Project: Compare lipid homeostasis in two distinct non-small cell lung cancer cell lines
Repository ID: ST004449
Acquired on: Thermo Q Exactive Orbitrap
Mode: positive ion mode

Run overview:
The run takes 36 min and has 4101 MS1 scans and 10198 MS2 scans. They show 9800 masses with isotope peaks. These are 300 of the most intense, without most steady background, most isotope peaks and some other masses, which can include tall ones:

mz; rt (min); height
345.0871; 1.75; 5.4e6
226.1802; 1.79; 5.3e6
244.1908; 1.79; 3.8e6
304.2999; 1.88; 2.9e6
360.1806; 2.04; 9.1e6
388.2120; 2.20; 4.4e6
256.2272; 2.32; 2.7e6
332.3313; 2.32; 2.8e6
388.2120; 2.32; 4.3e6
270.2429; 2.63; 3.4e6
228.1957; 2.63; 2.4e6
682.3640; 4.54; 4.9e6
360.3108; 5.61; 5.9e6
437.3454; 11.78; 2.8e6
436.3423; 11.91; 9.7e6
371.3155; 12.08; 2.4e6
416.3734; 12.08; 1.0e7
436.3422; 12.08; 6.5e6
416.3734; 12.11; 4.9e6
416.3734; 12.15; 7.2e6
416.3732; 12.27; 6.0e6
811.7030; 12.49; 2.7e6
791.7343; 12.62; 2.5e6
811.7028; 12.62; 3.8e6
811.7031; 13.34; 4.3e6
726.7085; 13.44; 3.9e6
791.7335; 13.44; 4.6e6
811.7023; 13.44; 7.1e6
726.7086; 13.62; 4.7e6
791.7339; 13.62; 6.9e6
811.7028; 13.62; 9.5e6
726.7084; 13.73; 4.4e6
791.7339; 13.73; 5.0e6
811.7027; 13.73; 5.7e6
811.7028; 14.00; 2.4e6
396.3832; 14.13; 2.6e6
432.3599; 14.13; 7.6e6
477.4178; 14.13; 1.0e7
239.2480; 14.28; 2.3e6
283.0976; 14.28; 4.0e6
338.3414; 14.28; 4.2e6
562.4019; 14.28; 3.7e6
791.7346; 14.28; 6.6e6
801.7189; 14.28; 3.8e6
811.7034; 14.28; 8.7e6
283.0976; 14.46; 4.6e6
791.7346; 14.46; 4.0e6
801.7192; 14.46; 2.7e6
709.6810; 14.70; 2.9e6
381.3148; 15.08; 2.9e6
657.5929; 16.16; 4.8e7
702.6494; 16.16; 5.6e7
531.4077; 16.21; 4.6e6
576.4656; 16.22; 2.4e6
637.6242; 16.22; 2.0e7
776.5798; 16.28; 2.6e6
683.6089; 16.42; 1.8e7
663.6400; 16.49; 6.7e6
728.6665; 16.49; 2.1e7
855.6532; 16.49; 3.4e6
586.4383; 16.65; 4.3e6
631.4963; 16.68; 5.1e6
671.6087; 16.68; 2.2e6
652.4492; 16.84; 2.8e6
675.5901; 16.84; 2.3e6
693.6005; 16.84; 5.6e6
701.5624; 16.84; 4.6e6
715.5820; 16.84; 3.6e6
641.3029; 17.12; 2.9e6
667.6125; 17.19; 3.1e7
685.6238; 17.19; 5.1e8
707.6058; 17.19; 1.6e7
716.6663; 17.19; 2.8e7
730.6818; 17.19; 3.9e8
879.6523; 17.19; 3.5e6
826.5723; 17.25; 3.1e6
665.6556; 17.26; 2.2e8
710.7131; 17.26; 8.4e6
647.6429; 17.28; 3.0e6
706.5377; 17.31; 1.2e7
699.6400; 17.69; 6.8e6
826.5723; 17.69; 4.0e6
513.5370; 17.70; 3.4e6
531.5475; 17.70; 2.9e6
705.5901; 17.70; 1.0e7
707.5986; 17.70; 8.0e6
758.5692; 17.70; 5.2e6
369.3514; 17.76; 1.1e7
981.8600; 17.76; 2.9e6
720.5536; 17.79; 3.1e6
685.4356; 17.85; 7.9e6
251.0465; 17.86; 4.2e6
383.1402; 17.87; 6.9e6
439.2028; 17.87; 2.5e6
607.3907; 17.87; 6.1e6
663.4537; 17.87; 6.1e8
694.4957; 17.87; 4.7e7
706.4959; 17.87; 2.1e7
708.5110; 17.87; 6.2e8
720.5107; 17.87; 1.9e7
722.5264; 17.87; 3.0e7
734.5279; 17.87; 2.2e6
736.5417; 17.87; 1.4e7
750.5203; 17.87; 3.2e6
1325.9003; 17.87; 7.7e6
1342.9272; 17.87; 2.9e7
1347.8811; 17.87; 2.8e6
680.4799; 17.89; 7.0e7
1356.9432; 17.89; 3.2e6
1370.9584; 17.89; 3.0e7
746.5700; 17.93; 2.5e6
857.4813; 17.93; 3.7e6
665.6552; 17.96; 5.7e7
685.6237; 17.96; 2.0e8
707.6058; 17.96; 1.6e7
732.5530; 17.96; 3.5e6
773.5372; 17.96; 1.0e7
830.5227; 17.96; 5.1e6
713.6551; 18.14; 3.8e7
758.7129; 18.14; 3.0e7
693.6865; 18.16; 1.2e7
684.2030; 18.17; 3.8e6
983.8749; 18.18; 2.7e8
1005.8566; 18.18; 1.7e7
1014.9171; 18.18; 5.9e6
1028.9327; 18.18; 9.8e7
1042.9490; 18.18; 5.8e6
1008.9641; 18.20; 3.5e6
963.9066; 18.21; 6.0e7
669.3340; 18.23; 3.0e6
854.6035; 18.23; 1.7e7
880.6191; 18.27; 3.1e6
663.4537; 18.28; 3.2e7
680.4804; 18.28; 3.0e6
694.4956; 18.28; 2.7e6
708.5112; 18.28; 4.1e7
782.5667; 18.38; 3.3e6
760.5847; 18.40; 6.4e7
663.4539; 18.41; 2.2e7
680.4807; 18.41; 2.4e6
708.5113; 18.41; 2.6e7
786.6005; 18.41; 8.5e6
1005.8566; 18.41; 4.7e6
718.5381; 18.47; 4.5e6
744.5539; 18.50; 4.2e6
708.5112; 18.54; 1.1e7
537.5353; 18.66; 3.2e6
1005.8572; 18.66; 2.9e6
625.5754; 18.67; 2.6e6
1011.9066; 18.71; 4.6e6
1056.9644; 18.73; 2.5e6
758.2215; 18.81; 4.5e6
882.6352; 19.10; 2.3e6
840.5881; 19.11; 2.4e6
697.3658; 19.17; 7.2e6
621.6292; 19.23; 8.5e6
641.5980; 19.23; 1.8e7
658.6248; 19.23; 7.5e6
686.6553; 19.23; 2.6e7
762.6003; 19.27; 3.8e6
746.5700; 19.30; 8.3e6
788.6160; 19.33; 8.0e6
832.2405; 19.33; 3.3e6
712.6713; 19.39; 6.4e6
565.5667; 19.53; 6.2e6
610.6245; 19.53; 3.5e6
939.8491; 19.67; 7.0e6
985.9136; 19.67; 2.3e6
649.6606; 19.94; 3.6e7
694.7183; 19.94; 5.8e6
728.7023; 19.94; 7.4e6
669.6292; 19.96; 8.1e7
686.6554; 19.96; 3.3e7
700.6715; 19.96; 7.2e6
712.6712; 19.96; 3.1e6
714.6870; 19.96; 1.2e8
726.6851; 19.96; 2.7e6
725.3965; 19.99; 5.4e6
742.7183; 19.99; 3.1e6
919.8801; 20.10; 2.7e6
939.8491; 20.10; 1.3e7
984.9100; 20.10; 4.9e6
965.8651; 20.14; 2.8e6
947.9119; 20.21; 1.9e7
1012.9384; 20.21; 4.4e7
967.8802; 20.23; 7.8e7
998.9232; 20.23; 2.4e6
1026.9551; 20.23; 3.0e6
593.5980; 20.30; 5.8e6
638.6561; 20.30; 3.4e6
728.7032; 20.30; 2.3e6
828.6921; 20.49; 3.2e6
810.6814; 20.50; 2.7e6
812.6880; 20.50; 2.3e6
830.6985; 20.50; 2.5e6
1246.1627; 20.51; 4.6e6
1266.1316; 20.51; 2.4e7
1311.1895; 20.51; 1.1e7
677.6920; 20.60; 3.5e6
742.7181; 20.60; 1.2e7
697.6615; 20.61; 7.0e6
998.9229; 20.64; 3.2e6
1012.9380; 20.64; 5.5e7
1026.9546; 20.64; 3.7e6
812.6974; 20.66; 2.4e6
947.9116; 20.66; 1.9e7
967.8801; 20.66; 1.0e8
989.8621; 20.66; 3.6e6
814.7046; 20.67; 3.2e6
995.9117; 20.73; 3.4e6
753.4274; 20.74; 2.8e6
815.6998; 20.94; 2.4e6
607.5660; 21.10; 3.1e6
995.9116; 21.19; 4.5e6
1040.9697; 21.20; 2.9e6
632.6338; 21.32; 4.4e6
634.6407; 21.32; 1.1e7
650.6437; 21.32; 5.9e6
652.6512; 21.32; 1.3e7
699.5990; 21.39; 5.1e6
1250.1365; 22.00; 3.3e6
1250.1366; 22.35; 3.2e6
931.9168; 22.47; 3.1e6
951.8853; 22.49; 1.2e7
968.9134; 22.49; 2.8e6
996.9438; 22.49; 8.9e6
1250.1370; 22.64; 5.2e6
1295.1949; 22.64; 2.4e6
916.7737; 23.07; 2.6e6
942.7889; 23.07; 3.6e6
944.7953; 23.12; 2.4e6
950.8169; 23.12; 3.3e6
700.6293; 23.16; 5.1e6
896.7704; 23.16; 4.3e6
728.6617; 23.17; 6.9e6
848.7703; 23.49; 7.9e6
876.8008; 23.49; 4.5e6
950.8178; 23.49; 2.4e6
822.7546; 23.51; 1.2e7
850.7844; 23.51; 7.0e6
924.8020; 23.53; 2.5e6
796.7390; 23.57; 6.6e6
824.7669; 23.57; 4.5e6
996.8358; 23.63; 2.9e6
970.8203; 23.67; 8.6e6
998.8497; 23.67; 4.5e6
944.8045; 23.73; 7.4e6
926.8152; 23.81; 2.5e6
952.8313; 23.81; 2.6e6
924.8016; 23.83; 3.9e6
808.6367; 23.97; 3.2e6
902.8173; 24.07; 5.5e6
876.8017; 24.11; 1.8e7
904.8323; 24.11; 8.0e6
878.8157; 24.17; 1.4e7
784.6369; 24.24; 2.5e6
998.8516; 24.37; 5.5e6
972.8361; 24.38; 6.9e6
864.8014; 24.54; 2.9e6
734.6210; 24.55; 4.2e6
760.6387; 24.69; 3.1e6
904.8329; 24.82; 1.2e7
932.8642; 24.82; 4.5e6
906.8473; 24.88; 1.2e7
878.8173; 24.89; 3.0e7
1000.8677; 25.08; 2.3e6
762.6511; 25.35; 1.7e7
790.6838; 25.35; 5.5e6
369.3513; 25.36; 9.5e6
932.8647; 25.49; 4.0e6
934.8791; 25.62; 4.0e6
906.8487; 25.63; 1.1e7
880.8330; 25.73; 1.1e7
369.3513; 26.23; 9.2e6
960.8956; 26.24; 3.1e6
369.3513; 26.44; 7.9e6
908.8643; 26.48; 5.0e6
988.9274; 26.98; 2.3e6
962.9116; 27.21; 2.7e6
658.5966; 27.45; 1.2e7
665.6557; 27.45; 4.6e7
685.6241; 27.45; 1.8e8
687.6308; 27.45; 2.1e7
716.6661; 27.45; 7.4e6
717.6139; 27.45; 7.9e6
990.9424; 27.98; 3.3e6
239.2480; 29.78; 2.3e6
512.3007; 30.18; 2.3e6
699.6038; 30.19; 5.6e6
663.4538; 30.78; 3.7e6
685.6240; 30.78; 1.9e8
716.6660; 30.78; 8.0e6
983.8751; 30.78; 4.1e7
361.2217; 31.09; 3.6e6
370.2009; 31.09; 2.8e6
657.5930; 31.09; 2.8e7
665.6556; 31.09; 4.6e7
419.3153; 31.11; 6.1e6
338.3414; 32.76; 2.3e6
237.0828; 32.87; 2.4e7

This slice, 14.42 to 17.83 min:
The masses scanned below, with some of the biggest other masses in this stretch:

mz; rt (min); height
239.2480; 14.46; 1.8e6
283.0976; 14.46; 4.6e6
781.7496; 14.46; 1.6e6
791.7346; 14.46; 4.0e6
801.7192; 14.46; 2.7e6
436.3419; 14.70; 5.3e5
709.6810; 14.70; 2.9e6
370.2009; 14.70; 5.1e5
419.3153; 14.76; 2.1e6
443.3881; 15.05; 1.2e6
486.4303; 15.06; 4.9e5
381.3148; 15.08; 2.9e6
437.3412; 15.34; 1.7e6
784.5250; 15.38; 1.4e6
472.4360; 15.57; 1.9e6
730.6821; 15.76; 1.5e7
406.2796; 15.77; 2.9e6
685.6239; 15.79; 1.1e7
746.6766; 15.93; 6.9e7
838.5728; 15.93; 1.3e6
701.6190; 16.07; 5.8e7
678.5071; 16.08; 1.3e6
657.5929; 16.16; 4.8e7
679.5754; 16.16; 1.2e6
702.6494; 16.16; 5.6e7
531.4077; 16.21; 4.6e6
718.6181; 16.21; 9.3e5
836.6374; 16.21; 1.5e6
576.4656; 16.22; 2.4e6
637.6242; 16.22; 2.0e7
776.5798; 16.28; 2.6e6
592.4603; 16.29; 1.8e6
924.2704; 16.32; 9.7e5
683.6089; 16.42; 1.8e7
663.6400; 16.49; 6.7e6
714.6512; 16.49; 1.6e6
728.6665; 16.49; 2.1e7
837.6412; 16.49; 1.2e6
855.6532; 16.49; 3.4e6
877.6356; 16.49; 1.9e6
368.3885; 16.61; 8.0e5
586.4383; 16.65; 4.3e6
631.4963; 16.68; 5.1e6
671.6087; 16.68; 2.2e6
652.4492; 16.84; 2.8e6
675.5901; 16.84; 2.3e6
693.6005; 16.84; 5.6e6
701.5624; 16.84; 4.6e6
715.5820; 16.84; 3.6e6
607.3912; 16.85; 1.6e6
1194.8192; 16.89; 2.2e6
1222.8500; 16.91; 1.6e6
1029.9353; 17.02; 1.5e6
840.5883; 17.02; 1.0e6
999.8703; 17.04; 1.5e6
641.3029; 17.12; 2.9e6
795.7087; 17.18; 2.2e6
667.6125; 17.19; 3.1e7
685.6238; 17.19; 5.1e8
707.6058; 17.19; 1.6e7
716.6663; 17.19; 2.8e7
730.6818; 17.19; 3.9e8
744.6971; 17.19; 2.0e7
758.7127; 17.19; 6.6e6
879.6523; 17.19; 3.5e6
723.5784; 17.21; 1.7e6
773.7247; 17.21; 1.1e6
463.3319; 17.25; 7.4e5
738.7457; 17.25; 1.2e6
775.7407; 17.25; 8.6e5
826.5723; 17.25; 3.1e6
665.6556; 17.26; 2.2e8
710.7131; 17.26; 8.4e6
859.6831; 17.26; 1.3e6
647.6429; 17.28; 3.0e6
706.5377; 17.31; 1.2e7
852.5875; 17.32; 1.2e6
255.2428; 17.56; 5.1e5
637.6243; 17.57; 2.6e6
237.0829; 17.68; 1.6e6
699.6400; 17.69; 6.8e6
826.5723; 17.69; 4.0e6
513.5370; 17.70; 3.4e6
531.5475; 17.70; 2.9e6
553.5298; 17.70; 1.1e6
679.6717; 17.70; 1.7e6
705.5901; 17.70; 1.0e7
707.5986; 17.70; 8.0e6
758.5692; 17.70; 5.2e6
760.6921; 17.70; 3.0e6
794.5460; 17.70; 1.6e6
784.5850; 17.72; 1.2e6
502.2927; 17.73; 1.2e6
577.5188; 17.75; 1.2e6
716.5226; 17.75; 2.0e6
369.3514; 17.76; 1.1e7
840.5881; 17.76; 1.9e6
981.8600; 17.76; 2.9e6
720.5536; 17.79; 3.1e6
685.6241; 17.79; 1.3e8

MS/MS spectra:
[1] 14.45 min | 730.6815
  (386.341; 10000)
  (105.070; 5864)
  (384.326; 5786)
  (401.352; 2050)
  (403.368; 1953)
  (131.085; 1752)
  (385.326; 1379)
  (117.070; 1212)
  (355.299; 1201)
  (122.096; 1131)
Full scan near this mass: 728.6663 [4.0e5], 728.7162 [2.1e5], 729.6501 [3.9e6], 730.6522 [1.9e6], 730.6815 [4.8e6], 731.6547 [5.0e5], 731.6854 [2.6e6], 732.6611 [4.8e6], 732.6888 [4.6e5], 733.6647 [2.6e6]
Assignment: Small ions: 131.085 C10H11+, 122.096 C8H12N+, 117.070 C9H9+, 105.070 C8H9+. Formula candidates: C46H88N3O3+, score 0.13.

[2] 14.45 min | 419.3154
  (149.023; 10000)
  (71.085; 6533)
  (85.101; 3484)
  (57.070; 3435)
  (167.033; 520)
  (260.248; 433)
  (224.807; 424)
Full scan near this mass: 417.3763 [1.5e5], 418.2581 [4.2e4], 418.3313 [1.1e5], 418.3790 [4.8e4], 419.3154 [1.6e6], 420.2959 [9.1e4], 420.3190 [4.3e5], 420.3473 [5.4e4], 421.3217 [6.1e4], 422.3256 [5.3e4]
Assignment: Formula candidates: C26H43O4+, score 0.84. If C26H43O4+: assigned ions: 167.033 C8H7O4+, 149.023 C8H5O3+, 85.101 C6H13+, 71.085 C5H11+, 57.070 C4H9+.

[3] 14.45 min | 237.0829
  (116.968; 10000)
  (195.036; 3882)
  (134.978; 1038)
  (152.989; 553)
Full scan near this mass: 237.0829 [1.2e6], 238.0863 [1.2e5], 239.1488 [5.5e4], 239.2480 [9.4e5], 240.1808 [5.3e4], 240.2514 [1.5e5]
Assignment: Reads as inorganic or metal-containing ion.

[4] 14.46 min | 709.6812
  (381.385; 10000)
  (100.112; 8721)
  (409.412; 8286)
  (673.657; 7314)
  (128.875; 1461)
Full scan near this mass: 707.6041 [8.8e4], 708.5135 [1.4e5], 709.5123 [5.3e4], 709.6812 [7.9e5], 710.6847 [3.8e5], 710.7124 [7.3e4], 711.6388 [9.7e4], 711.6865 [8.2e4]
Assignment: C44H89N2O4+; most likely C44H88N2O4 as [M+H]+. No structure assigned. Likely class: Fatty Acyls.
Peak formulas, by exact mass:
- 100.112 C6H14N+
- 381.385 C24H49N2O+

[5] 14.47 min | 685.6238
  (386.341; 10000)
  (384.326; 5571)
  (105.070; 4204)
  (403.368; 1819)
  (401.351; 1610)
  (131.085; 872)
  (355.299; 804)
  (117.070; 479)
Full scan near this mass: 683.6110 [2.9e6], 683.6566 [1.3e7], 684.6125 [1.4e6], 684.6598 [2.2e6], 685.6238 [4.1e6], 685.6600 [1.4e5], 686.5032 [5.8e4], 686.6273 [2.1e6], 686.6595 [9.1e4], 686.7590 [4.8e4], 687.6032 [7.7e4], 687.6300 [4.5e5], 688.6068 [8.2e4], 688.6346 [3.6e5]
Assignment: Ion formula probably C44H81N2O3+.
Peak formulas, by exact mass:
- 105.070 C8H9+
- 117.070 C9H9+
- 131.085 C10H11+
- 355.299 C25H39O+
- 384.326 C26H42NO+
- 386.341 C26H44NO+
- 401.351 C26H45N2O+
- 403.368 C26H47N2O+
Ranked candidates for C44H80N2O3 [M+H]+:
- CCCCCCCCCCCCCCCCCC(=O)NCc1cccc(CNC(=O)CCCCCCCCCCC(O)CCCCCC)c1, p=0.15
- CCCCCCCCCCCCCCCCCC(=O)NCc1ccc(CNC(=O)CCCCCCCCCCC(O)CCCCCC)cc1 (in silico), p=0.04
- none of these, p=0.81

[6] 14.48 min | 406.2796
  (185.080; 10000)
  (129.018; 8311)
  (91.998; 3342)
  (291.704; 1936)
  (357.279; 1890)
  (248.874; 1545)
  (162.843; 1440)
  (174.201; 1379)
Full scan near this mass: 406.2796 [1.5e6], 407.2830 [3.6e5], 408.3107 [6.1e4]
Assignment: Ion formula probably C20H40NO7+.
Peak formulas, by exact mass:
- 129.018 C5H5O4+
- 185.080 C9H13O4+

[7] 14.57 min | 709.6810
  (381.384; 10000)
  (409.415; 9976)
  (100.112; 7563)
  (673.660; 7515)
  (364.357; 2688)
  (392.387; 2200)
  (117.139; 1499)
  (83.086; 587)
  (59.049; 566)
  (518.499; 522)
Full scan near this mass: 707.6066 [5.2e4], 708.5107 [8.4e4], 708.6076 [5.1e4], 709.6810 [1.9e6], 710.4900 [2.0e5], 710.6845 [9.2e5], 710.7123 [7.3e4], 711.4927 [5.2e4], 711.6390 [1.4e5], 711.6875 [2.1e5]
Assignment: C44H89N2O4+; most likely C44H88N2O4 as [M+H]+. No structure assigned.
Peak formulas, by exact mass:
- 59.049 C3H7O+
- 83.086 C6H11+
- 100.112 C6H14N+
- 117.139 C6H17N2+
- 364.357 C24H46NO+
- 381.384 C24H49N2O+
- 392.387 C26H50NO+
- 409.415 C26H53N2O+
- 673.660 C44H85N2O2+ (2 H2O lost)

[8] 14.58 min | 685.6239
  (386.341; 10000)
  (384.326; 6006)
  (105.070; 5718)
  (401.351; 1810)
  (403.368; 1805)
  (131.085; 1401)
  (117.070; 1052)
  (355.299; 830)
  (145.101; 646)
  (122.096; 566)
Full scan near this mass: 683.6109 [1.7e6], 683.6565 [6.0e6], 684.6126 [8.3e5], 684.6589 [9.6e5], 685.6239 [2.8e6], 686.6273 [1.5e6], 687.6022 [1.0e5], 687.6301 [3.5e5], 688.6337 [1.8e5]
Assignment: Ion formula probably C44H81N2O3+.
Peak formulas, by exact mass:
- 105.070 C8H9+
- 117.070 C9H9+
- 122.096 C8H12N+
- 131.085 C10H11+
- 145.101 C11H13+
- 355.299 C25H39O+
- 384.326 C26H42NO+
- 386.341 C26H44NO+
- 401.351 C26H45N2O+
- 403.368 C26H47N2O+
Ranked candidates for C44H80N2O3 [M+H]+:
- CCCCCCCCCCCCCCCCCC(=O)NCc1cccc(CNC(=O)CCCCCCCCCCC(O)CCCCCC)c1, p=0.15
- CCCCCCCCCCCCCCCCCC(=O)NCc1ccc(CNC(=O)CCCCCCCCCCC(O)CCCCCC)cc1 (in silico), p=0.04
- none of these, p=0.81

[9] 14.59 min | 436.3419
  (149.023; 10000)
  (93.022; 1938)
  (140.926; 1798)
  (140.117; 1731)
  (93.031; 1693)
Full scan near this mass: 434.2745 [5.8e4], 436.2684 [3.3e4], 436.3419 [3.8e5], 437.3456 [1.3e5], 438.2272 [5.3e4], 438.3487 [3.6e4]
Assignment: Ion formula probably C26H46NO4+.
Peak formulas, by exact mass:
- 149.023 C8H5O3+

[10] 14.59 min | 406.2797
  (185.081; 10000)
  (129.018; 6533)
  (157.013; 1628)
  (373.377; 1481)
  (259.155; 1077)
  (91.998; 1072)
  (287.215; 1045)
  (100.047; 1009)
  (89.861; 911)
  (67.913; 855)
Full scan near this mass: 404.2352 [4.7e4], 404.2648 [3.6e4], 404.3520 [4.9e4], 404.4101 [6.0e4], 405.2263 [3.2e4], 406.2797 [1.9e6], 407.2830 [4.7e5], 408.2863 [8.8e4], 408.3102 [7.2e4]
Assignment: C20H40NO7+; most likely C20H36O7 as [M+NH4]+. No structure assigned. Likely class: Carboxylic acids and derivatives.
Peak formulas, by exact mass:
- 129.018 C5H5O4+
- 157.013 C6H5O5+
- 185.081 C9H13O4+
Ranked candidates for C20H36O7 [M+NH4]+:
- CCCCCCOC(=O)C(O)(CC(=O)OCCCC)CC(=O)OCCCC, p=0.28
- CCCCCCOC(=O)CC(O)(CC(=O)OCCCC)C(=O)OCCCC (in silico), p=0.15
- tributyl 2-ethoxypropane-1,2,3-tricarboxylate, CCCCOC(=O)CC(CC(=O)OCCCC)(OCC)C(=O)OCCCC, p=0.04
- none of these, p=0.53

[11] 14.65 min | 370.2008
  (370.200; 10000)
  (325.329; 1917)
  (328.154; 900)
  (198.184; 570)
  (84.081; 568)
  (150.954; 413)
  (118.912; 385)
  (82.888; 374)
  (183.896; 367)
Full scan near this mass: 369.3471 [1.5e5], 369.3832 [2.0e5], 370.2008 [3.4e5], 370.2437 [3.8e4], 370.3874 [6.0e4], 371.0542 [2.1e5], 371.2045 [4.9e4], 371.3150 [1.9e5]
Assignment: Ion formula probably C22H28NO4+. The call may need more than this one scan.

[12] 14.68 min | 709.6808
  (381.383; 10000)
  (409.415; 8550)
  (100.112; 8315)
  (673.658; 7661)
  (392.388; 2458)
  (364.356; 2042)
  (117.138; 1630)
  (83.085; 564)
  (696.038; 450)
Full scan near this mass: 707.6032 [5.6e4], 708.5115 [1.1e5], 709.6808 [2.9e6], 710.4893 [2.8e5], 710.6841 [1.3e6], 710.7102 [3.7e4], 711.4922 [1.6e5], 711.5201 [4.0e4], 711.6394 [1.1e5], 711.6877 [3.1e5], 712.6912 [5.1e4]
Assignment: The ion is C44H89N2O4+.
Peak formulas, by exact mass:
- 83.085 C6H11+
- 100.112 C6H14N+
- 117.138 C6H17N2+
- 364.356 C24H46NO+
- 381.383 C24H49N2O+
- 392.388 C26H50NO+
- 409.415 C26H53N2O+
- 673.658 C44H85N2O2+ (2 H2O lost)

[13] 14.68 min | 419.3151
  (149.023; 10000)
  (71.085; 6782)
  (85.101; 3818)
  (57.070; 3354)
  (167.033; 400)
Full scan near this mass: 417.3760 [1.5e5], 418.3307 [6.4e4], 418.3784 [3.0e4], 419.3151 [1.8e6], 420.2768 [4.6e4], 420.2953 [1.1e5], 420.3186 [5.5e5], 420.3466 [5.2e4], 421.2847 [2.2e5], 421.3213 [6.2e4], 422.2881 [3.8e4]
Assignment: C26H43O4+ fits the precursor's mass; [M+H]+ of C26H42O4. Structure not assigned.
Peak formulas, by exact mass:
- 57.070 C4H9+
- 71.085 C5H11+
- 85.101 C6H13+
- 149.023 C8H5O3+
- 167.033 C8H7O4+

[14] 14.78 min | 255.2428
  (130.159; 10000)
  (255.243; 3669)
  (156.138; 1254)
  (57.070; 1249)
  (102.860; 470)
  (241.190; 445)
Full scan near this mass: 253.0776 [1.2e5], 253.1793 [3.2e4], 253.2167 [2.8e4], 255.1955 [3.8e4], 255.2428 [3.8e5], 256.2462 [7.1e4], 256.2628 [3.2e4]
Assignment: C15H31N2O+; most likely C15H30N2O as [M+H]+. No structure assigned. Likely class: Organic carbonic acids and derivatives.
Peak formulas, by exact mass:
- 57.070 C4H9+
- 130.159 C8H20N+
- 156.138 C9H18NO+ (C6H13N lost)
- 255.243 C15H31N2O+ (precursor)
Ranked candidates for C15H30N2O [M+H]+:
- 1,1-dibutyl-3-cyclohexylurea, CCCCN(CCCC)C(=O)NC1CCCCC1, p=0.32
- 3-cyclohexyl-1,1-bis(2-methylpropyl)urea, CC(C)CN(CC(C)C)C(=O)NC1CCCCC1, p=0.17
- none of these, p=0.51

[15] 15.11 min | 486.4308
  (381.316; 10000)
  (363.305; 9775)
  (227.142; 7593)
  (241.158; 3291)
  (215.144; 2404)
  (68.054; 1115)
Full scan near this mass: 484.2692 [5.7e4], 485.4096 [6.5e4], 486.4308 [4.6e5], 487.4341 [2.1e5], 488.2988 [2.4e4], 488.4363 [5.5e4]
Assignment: Formula candidates: C32H56NO2+, score 0.41.

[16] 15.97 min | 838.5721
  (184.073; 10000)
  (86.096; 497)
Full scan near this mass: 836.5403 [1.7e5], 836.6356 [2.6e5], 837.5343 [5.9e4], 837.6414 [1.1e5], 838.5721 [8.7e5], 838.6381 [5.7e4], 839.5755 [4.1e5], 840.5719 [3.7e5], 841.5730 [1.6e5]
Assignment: A weak lead: PC 42:9, C50H82NO8P, [M+H-H2O]+. This scan alone may not settle the call.
Peak formulas, by exact mass:
- 86.096 C5H12N+
- 184.073 C5H15NO4P+

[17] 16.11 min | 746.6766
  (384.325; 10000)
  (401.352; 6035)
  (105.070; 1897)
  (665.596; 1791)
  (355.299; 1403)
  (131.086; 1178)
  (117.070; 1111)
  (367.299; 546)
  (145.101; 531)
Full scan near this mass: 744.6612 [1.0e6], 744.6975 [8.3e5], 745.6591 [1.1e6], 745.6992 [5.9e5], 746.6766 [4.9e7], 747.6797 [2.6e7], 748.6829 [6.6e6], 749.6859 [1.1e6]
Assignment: Small ions: 145.101 C11H13+, 131.086 C10H11+, 117.070 C9H9+, 105.070 C8H9+. Formula candidates: C46H88N3O4+, score 0.19.

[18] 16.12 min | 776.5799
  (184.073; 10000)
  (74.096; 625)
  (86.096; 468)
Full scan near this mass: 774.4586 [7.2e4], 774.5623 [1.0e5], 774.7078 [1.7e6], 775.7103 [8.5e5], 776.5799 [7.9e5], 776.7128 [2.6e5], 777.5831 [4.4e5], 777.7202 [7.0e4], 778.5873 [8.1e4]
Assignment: Likely the lipid PC 34:1;O (C42H82NO9P, [M+H]+).
Peak formulas, by exact mass:
- 74.096 C4H12N+
- 86.096 C5H12N+
- 184.073 C5H15NO4P+

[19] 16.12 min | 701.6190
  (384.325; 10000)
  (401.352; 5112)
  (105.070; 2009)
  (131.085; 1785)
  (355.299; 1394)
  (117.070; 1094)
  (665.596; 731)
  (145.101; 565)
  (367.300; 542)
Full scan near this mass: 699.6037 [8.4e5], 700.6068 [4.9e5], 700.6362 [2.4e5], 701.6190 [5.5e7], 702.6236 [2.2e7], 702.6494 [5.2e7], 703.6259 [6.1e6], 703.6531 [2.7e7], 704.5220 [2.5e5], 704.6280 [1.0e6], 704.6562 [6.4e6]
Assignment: [M+H]+ of C44H80N2O4; a weak lead is CCCCCCC(O)CCCCCCCCCCC(=O)NCc1cccc(CNC(=O)CCCCCCCCCCC(O)CCCCCC)c1 or something close to it.
Peak formulas, by exact mass:
- 105.070 C8H9+
- 117.070 C9H9+
- 131.085 C10H11+
- 145.101 C11H13+
- 355.299 C25H39O+
- 367.300 C26H39O+
- 384.325 C26H42NO+
- 401.352 C26H45N2O+
- 665.596 C44H77N2O2+ (2 H2O lost)

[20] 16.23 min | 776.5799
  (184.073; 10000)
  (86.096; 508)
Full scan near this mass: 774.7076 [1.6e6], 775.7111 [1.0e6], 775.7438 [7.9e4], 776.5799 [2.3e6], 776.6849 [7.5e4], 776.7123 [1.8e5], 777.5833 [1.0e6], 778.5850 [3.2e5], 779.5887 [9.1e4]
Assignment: C42H83NO9P+; most likely C42H82NO9P as [M+H]+. No structure assigned.
Peak formulas, by exact mass:
- 86.096 C5H12N+
- 184.073 C5H15NO4P+

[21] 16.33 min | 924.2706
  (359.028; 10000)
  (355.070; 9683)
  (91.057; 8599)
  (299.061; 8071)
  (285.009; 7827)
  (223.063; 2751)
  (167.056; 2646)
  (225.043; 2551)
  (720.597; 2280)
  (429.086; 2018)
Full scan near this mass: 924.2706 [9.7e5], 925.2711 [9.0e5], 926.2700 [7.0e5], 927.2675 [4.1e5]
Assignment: Reads as siloxane background ion.

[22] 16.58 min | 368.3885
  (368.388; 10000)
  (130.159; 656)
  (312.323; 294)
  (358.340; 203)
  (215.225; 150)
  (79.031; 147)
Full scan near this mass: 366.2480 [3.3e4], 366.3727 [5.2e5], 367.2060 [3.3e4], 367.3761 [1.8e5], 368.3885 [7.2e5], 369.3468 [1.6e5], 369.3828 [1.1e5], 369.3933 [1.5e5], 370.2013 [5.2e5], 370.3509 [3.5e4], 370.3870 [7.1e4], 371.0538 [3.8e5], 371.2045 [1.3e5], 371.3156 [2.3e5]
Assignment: The ion is C24H50NO+.

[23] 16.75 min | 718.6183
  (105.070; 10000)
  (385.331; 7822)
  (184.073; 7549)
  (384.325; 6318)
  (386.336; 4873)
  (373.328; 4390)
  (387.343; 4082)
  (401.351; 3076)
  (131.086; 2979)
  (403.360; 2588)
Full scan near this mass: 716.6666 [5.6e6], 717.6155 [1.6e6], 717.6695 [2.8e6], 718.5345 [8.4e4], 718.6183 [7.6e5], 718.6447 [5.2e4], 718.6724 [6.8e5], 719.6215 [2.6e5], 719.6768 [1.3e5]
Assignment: Small ions: 131.086 C10H11+, 105.070 C8H9+. The spectrum may be mixed.

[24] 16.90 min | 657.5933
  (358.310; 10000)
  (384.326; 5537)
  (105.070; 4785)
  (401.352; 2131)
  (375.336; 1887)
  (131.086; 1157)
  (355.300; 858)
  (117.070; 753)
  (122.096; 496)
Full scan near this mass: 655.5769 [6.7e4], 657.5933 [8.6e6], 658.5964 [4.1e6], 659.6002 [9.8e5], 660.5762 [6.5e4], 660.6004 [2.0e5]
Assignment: Ion formula probably C42H77N2O3+.
Peak formulas, by exact mass:
- 105.070 C8H9+
- 117.070 C9H9+
- 122.096 C8H12N+
- 131.086 C10H11+
- 355.300 C25H39O+
- 358.310 C24H40NO+
- 375.336 C24H43N2O+
- 384.326 C26H42NO+
- 401.352 C26H45N2O+

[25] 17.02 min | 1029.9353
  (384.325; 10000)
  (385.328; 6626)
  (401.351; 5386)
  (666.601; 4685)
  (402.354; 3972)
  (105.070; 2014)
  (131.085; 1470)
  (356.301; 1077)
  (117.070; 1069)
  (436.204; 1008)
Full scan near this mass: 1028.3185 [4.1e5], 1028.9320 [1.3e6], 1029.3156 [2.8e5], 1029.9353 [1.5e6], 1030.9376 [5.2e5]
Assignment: Small ions: 131.085 C10H11+, 117.070 C9H9+, 105.070 C8H9+.

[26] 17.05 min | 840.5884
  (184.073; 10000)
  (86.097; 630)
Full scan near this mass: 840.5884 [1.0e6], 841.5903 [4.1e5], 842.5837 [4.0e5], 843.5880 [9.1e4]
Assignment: Likely the lipid PC 42:8 (C50H84NO8P, [M+H-H2O]+).
Peak formulas, by exact mass:
- 86.097 C5H12N+
- 184.073 C5H15NO4P+

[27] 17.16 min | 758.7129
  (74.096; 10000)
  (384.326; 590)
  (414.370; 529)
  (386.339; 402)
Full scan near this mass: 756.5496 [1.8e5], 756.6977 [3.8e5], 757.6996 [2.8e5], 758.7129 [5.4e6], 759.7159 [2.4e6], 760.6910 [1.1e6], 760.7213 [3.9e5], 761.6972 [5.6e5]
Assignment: Small ions: 74.096 C4H12N+. Formula candidates: C48H92N3O3+, score 0.32; C46H97NO4P+, score 0.14.

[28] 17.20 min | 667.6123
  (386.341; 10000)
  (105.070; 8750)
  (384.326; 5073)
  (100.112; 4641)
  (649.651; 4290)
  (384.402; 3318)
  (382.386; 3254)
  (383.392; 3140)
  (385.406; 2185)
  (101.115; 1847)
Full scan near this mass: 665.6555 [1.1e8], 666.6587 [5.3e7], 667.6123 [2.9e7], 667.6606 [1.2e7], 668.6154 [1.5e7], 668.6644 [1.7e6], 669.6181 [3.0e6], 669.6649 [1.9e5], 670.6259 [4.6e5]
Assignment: C44H79N2O2+; most likely C44H80N2O3 as [M+H-H2O]+. No structure assigned. This ion alone may not settle the call.
Peak formulas, by exact mass:
- 100.112 C6H14N+
- 105.070 C8H9+
- 384.326 C26H42NO+
- 386.341 C26H44NO+

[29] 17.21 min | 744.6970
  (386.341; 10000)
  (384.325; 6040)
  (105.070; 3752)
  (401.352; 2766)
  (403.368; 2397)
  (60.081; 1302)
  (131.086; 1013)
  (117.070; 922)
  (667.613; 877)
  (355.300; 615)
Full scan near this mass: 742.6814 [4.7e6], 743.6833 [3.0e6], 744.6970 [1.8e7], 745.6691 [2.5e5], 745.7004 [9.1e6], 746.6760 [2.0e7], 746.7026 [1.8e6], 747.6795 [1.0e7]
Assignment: Small ions: 131.086 C10H11+, 117.070 C9H9+, 105.070 C8H9+, 60.081 C3H10N+. Formula candidates: C47H90N3O3+, score 0.36.

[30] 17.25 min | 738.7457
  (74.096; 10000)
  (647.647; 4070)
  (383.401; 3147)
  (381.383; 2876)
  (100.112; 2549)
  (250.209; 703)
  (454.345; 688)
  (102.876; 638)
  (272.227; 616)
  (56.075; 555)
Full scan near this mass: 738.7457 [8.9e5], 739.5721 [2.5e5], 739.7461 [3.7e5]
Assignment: Small ions: 100.112 C6H14N+, 74.096 C4H12N+.

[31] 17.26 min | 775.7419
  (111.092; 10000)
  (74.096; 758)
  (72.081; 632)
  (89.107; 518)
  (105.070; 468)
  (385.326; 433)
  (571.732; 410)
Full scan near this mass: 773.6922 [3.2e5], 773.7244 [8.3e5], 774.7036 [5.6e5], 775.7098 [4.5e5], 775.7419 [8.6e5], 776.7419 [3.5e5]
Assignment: Small ions: 111.092 C6H11N2+, 89.107 C4H13N2+, 74.096 C4H12N+, 72.081 C4H10N+.

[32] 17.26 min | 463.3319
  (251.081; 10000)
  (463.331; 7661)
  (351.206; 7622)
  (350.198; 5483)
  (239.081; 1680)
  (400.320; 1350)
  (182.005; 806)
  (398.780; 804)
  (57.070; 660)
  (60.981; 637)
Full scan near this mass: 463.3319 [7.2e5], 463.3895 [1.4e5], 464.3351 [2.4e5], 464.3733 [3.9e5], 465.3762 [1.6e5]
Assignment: [M+H]+ of C30H42N2O2; a weak lead is 1,4-bis(octylamino)anthracene-9,10-dione, CCCCCCCCNc1ccc(NCCCCCCCC)c2c1C(=O)c1ccccc1C2=O or something close to it. Likely class: Anthracenes.
Peak formulas, by exact mass:
- 57.070 C4H9+
- 239.081 C14H11N2O2+
- 251.081 C15H11N2O2+
- 350.198 C22H26N2O2+•
- 351.206 C22H27N2O2+
- 463.331 C30H43N2O2+ (precursor)
Ranked candidates for C30H42N2O2 [M+H]+:
- 1,4-bis(octylamino)anthracene-9,10-dione, CCCCCCCCNc1ccc(NCCCCCCCC)c2c1C(=O)c1ccccc1C2=O, p=0.26
- 1,4-bis(2-ethylhexylamino)anthracene-9,10-dione, CCCCC(CC)CNc1ccc(NCC(CC)CCCC)c2c1C(=O)c1ccccc1C2=O, p=0.26
- none of these, p=0.48

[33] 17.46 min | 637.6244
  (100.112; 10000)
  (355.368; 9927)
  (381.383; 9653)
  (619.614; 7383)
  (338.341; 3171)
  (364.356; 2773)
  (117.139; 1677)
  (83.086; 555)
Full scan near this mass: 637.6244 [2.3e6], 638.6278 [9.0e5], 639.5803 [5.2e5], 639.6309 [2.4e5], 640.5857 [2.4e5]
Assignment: C40H81N2O3+; most likely C40H80N2O3 as [M+H]+. No structure assigned.
Peak formulas, by exact mass:
- 83.086 C6H11+
- 100.112 C6H14N+
- 117.139 C6H17N2+
- 338.341 C22H44NO+
- 355.368 C22H47N2O+
- 364.356 C24H46NO+
- 381.383 C24H49N2O+
- 619.614 C40H79N2O2+ (H2O lost)

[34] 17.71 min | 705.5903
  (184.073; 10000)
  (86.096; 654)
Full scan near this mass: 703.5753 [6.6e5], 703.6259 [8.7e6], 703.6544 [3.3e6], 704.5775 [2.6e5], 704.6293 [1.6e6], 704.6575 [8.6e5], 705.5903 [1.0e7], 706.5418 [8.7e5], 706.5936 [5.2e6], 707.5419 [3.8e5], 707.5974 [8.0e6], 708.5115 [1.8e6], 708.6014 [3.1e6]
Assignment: Fragments are those of a sphingomyelin. Mass fits SM 34:0;O2, C39H81N2O6P, as [M+H]+.
Peak formulas, by exact mass:
- 86.096 C5H12N+
- 184.073 C5H15NO4P+

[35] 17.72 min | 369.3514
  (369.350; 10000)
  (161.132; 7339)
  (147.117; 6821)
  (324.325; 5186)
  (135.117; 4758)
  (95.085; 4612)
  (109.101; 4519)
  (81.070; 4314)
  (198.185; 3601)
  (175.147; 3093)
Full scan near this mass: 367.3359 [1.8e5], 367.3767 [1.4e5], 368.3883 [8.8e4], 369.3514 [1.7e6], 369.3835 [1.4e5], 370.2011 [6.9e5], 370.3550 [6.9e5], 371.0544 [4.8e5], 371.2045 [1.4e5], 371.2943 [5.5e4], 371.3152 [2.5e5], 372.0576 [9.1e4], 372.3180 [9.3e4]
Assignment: The ion is C27H45+. Likely class: Steroids and steroid derivatives.
Peak formulas, by exact mass:
- 81.070 C6H9+
- 95.085 C7H11+
- 109.101 C8H13+
- 135.117 C10H15+
- 147.117 C11H15+
- 161.132 C12H17+
- 175.147 C13H19+
- 369.350 C27H45+ (precursor)
Ranked candidates:
- 5-beta-cholestan-3-beta,6-beta-diol, CC(C)CCCC(C)C1CCC2C3CC(O)C4CC(O)CCC4(C)C3CCC12C as [M+H-2H2O]+, p=0.10
- Cholesterol, CC(C)CCCC(C)C1CCC2C3CC=C4CC(O)CCC4(C)C3CCC12C as [M+H-H2O]+, p=0.06
- CC(C)CCCC(C)C1CCC2C3CCC4CC(O)CC(O)C4(C)C3CCC12C as [M+H-2H2O]+, p=0.04
- 5beta-cholestane-3alpha,7alpha-diol, CC(C)CCCC(C)C1CCC2C3C(O)CC4CC(O)CCC4(C)C3CCC12C as [M+H-2H2O]+, p=0.03
- none of these, p=0.77

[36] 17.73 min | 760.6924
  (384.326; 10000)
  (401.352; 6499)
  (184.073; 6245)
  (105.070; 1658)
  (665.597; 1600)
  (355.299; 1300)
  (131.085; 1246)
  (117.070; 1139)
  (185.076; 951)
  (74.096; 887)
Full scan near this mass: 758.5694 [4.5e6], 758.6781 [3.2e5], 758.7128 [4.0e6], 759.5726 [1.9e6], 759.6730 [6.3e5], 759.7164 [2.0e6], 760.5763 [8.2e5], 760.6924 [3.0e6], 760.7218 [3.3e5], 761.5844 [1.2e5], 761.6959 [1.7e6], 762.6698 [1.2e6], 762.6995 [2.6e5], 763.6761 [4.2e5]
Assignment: Small ions: 131.085 C10H11+, 117.070 C9H9+, 105.070 C8H9+, 74.096 C4H12N+.

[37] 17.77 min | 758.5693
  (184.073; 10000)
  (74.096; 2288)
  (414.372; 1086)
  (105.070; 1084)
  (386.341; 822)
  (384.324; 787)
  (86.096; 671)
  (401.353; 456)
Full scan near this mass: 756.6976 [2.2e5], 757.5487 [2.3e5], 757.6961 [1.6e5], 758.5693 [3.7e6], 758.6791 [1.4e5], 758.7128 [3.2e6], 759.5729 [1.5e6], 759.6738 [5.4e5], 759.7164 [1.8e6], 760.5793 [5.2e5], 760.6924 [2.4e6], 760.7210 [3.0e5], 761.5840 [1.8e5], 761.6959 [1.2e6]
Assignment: Level 3: PC 34:2 | C42H80NO8P | [M+H]+. Sum composition; the individual chains are not resolved.
Peak formulas, by exact mass:
- 74.096 C4H12N+
- 86.096 C5H12N+
- 105.070 C8H9+
- 184.073 C5H15NO4P+
- 384.324 C26H42NO+
- 386.341 C26H44NO+
- 414.372 C28H48NO+

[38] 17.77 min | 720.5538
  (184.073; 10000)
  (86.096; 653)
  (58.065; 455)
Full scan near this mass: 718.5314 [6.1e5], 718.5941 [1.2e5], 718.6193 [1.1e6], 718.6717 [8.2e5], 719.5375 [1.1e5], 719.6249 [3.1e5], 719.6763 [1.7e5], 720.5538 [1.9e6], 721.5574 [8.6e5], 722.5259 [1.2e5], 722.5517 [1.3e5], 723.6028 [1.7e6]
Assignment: PC 31:0, C39H78NO8P, [M+H]+; phosphatidylcholine by its class-specific fragments.
Peak formulas, by exact mass:
- 58.065 C3H8N+
- 86.096 C5H12N+
- 184.073 C5H15NO4P+

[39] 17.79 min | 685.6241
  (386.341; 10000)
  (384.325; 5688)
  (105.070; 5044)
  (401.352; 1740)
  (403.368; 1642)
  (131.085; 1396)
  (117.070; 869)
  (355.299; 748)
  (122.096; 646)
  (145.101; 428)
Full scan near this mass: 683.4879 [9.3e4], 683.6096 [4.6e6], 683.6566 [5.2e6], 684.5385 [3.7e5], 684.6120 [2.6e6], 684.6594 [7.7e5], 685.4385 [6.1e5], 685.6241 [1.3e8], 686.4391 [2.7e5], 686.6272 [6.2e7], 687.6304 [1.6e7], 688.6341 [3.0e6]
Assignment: Ion formula probably C44H81N2O3+.
Peak formulas, by exact mass:
- 105.070 C8H9+
- 117.070 C9H9+
- 122.096 C8H12N+
- 131.085 C10H11+
- 145.101 C11H13+
- 355.299 C25H39O+
- 384.325 C26H42NO+
- 386.341 C26H44NO+
- 401.352 C26H45N2O+
- 403.368 C26H47N2O+
Ranked candidates for C44H80N2O3 [M+H]+:
- CCCCCCCCCCCCCCCCCC(=O)NCc1cccc(CNC(=O)CCCCCCCCCCC(O)CCCCCC)c1, p=0.15
- CCCCCCCCCCCCCCCCCC(=O)NCc1ccc(CNC(=O)CCCCCCCCCCC(O)CCCCCC)cc1 (in silico), p=0.04
- none of these, p=0.81

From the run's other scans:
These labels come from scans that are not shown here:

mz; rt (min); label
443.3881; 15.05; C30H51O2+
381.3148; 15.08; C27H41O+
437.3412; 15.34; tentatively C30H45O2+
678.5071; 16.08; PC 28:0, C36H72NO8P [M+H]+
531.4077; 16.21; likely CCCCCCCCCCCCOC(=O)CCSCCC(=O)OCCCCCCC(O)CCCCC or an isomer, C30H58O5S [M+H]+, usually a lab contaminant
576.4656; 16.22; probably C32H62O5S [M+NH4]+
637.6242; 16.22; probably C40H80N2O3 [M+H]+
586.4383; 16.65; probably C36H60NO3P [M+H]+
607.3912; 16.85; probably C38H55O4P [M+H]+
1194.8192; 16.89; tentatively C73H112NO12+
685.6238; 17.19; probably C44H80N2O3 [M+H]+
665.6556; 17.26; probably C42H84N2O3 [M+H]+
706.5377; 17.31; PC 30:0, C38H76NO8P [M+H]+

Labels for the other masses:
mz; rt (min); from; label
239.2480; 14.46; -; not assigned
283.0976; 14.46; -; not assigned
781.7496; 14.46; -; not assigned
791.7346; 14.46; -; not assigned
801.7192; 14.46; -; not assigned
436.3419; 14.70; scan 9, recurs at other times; tentatively C26H46NO4+ (perhaps background, or a peak's tail)
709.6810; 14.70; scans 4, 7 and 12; probably C44H88N2O4 [M+H]+
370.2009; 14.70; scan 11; tentatively C22H28NO4+
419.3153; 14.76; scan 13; probably C26H42O4 [M+H]+
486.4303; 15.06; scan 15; not assigned
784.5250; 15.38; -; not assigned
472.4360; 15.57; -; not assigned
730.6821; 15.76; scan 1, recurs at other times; not assigned (perhaps background, or a peak's tail)
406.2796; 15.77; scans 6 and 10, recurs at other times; probably C20H36O7 [M+NH4]+ (perhaps background, or a peak's tail)
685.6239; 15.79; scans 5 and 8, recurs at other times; tentatively C44H81N2O3+ (perhaps background, or a peak's tail)
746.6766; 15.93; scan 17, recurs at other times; not assigned (perhaps background, or a peak's tail)
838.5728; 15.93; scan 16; tentatively PC 42:9, C50H82NO8P [M+H-H2O]+
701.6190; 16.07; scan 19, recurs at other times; tentatively CCCCCCC(O)CCCCCCCCCCC(=O)NCc1cccc(CNC(=O)CCCCCCCCCCC(O)CCCCCC)c1 or an isomer, C44H80N2O4 [M+H]+, usually a lab contaminant (perhaps background, or a peak's tail)
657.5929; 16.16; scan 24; tentatively C42H77N2O3+
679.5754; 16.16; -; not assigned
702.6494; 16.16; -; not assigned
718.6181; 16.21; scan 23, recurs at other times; not assigned (perhaps background, or a peak's tail)
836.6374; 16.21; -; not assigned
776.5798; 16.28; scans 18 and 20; likely PC 34:1;O, C42H82NO9P [M+H]+
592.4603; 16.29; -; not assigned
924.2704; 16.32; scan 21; probably a siloxane background ion
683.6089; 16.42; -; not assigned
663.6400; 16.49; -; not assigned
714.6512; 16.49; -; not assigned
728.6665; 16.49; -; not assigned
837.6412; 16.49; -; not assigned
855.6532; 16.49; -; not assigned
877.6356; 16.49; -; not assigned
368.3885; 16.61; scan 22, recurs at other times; probably C24H50NO+ (perhaps background, or a peak's tail)
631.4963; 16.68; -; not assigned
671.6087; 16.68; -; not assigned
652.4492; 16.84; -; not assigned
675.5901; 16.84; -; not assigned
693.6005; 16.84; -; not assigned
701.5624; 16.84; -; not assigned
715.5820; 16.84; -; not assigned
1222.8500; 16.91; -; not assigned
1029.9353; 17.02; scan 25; not assigned
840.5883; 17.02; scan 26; likely PC 42:8, C50H84NO8P [M+H-H2O]+
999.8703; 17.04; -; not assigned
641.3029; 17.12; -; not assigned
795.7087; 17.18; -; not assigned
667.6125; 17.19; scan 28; probably C44H80N2O3 [M+H-H2O]+
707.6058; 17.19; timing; probably [M+Na]+ of the molecule that gives 685.6238 (C44H80N2O3)
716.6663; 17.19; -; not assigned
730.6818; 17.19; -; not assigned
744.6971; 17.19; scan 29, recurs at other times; not assigned (perhaps background, or a peak's tail)
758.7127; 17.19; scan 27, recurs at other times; not assigned (perhaps background, or a peak's tail)
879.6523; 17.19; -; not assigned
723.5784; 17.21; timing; probably [M+K]+ of the molecule that gives 685.6238 (C44H80N2O3)
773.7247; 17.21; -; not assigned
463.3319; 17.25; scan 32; tentatively 1,4-bis(octylamino)anthracene-9,10-dione or an isomer, C30H42N2O2 [M+H]+, usually a lab contaminant
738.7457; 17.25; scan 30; not assigned
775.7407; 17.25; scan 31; not assigned
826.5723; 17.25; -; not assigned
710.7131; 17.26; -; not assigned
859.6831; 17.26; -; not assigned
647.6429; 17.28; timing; probably [M+H-H2O]+ of the molecule that gives 665.6556 (C42H84N2O3)
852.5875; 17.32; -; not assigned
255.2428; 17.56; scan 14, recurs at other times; probably C15H30N2O [M+H]+ (perhaps background, or a peak's tail)
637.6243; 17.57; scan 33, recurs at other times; probably C40H80N2O3 [M+H]+ (perhaps background, or a peak's tail)
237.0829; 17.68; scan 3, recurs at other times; probably an inorganic or metal-containing ion (perhaps background, or a peak's tail)
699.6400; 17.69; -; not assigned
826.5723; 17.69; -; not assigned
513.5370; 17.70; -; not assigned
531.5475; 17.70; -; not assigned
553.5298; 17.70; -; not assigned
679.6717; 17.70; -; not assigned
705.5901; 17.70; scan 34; SM 34:0;O2, C39H81N2O6P [M+H]+
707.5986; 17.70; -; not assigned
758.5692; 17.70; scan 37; PC 34:2, C42H80NO8P [M+H]+
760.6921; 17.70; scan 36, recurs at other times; not assigned (perhaps background, or a peak's tail)
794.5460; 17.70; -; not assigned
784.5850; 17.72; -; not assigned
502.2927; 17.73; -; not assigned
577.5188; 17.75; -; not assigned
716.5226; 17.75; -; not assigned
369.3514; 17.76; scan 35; C27H45+
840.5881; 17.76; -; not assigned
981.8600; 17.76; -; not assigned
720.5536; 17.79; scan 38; PC 31:0, C39H78NO8P [M+H]+
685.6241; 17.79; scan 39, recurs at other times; tentatively C44H81N2O3+ (perhaps background, or a peak's tail)

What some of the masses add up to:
- At 17.19 min, 3 masses probably come from one molecule, C44H80N2O3: 685.6238 [M+H]+, 707.6058 [M+Na]+ and 723.5784 [M+K]+.
- At 17.26 min, 2 masses probably come from one molecule, C42H84N2O3: 665.6556 [M+H]+ and 647.6429 [M+H-H2O]+.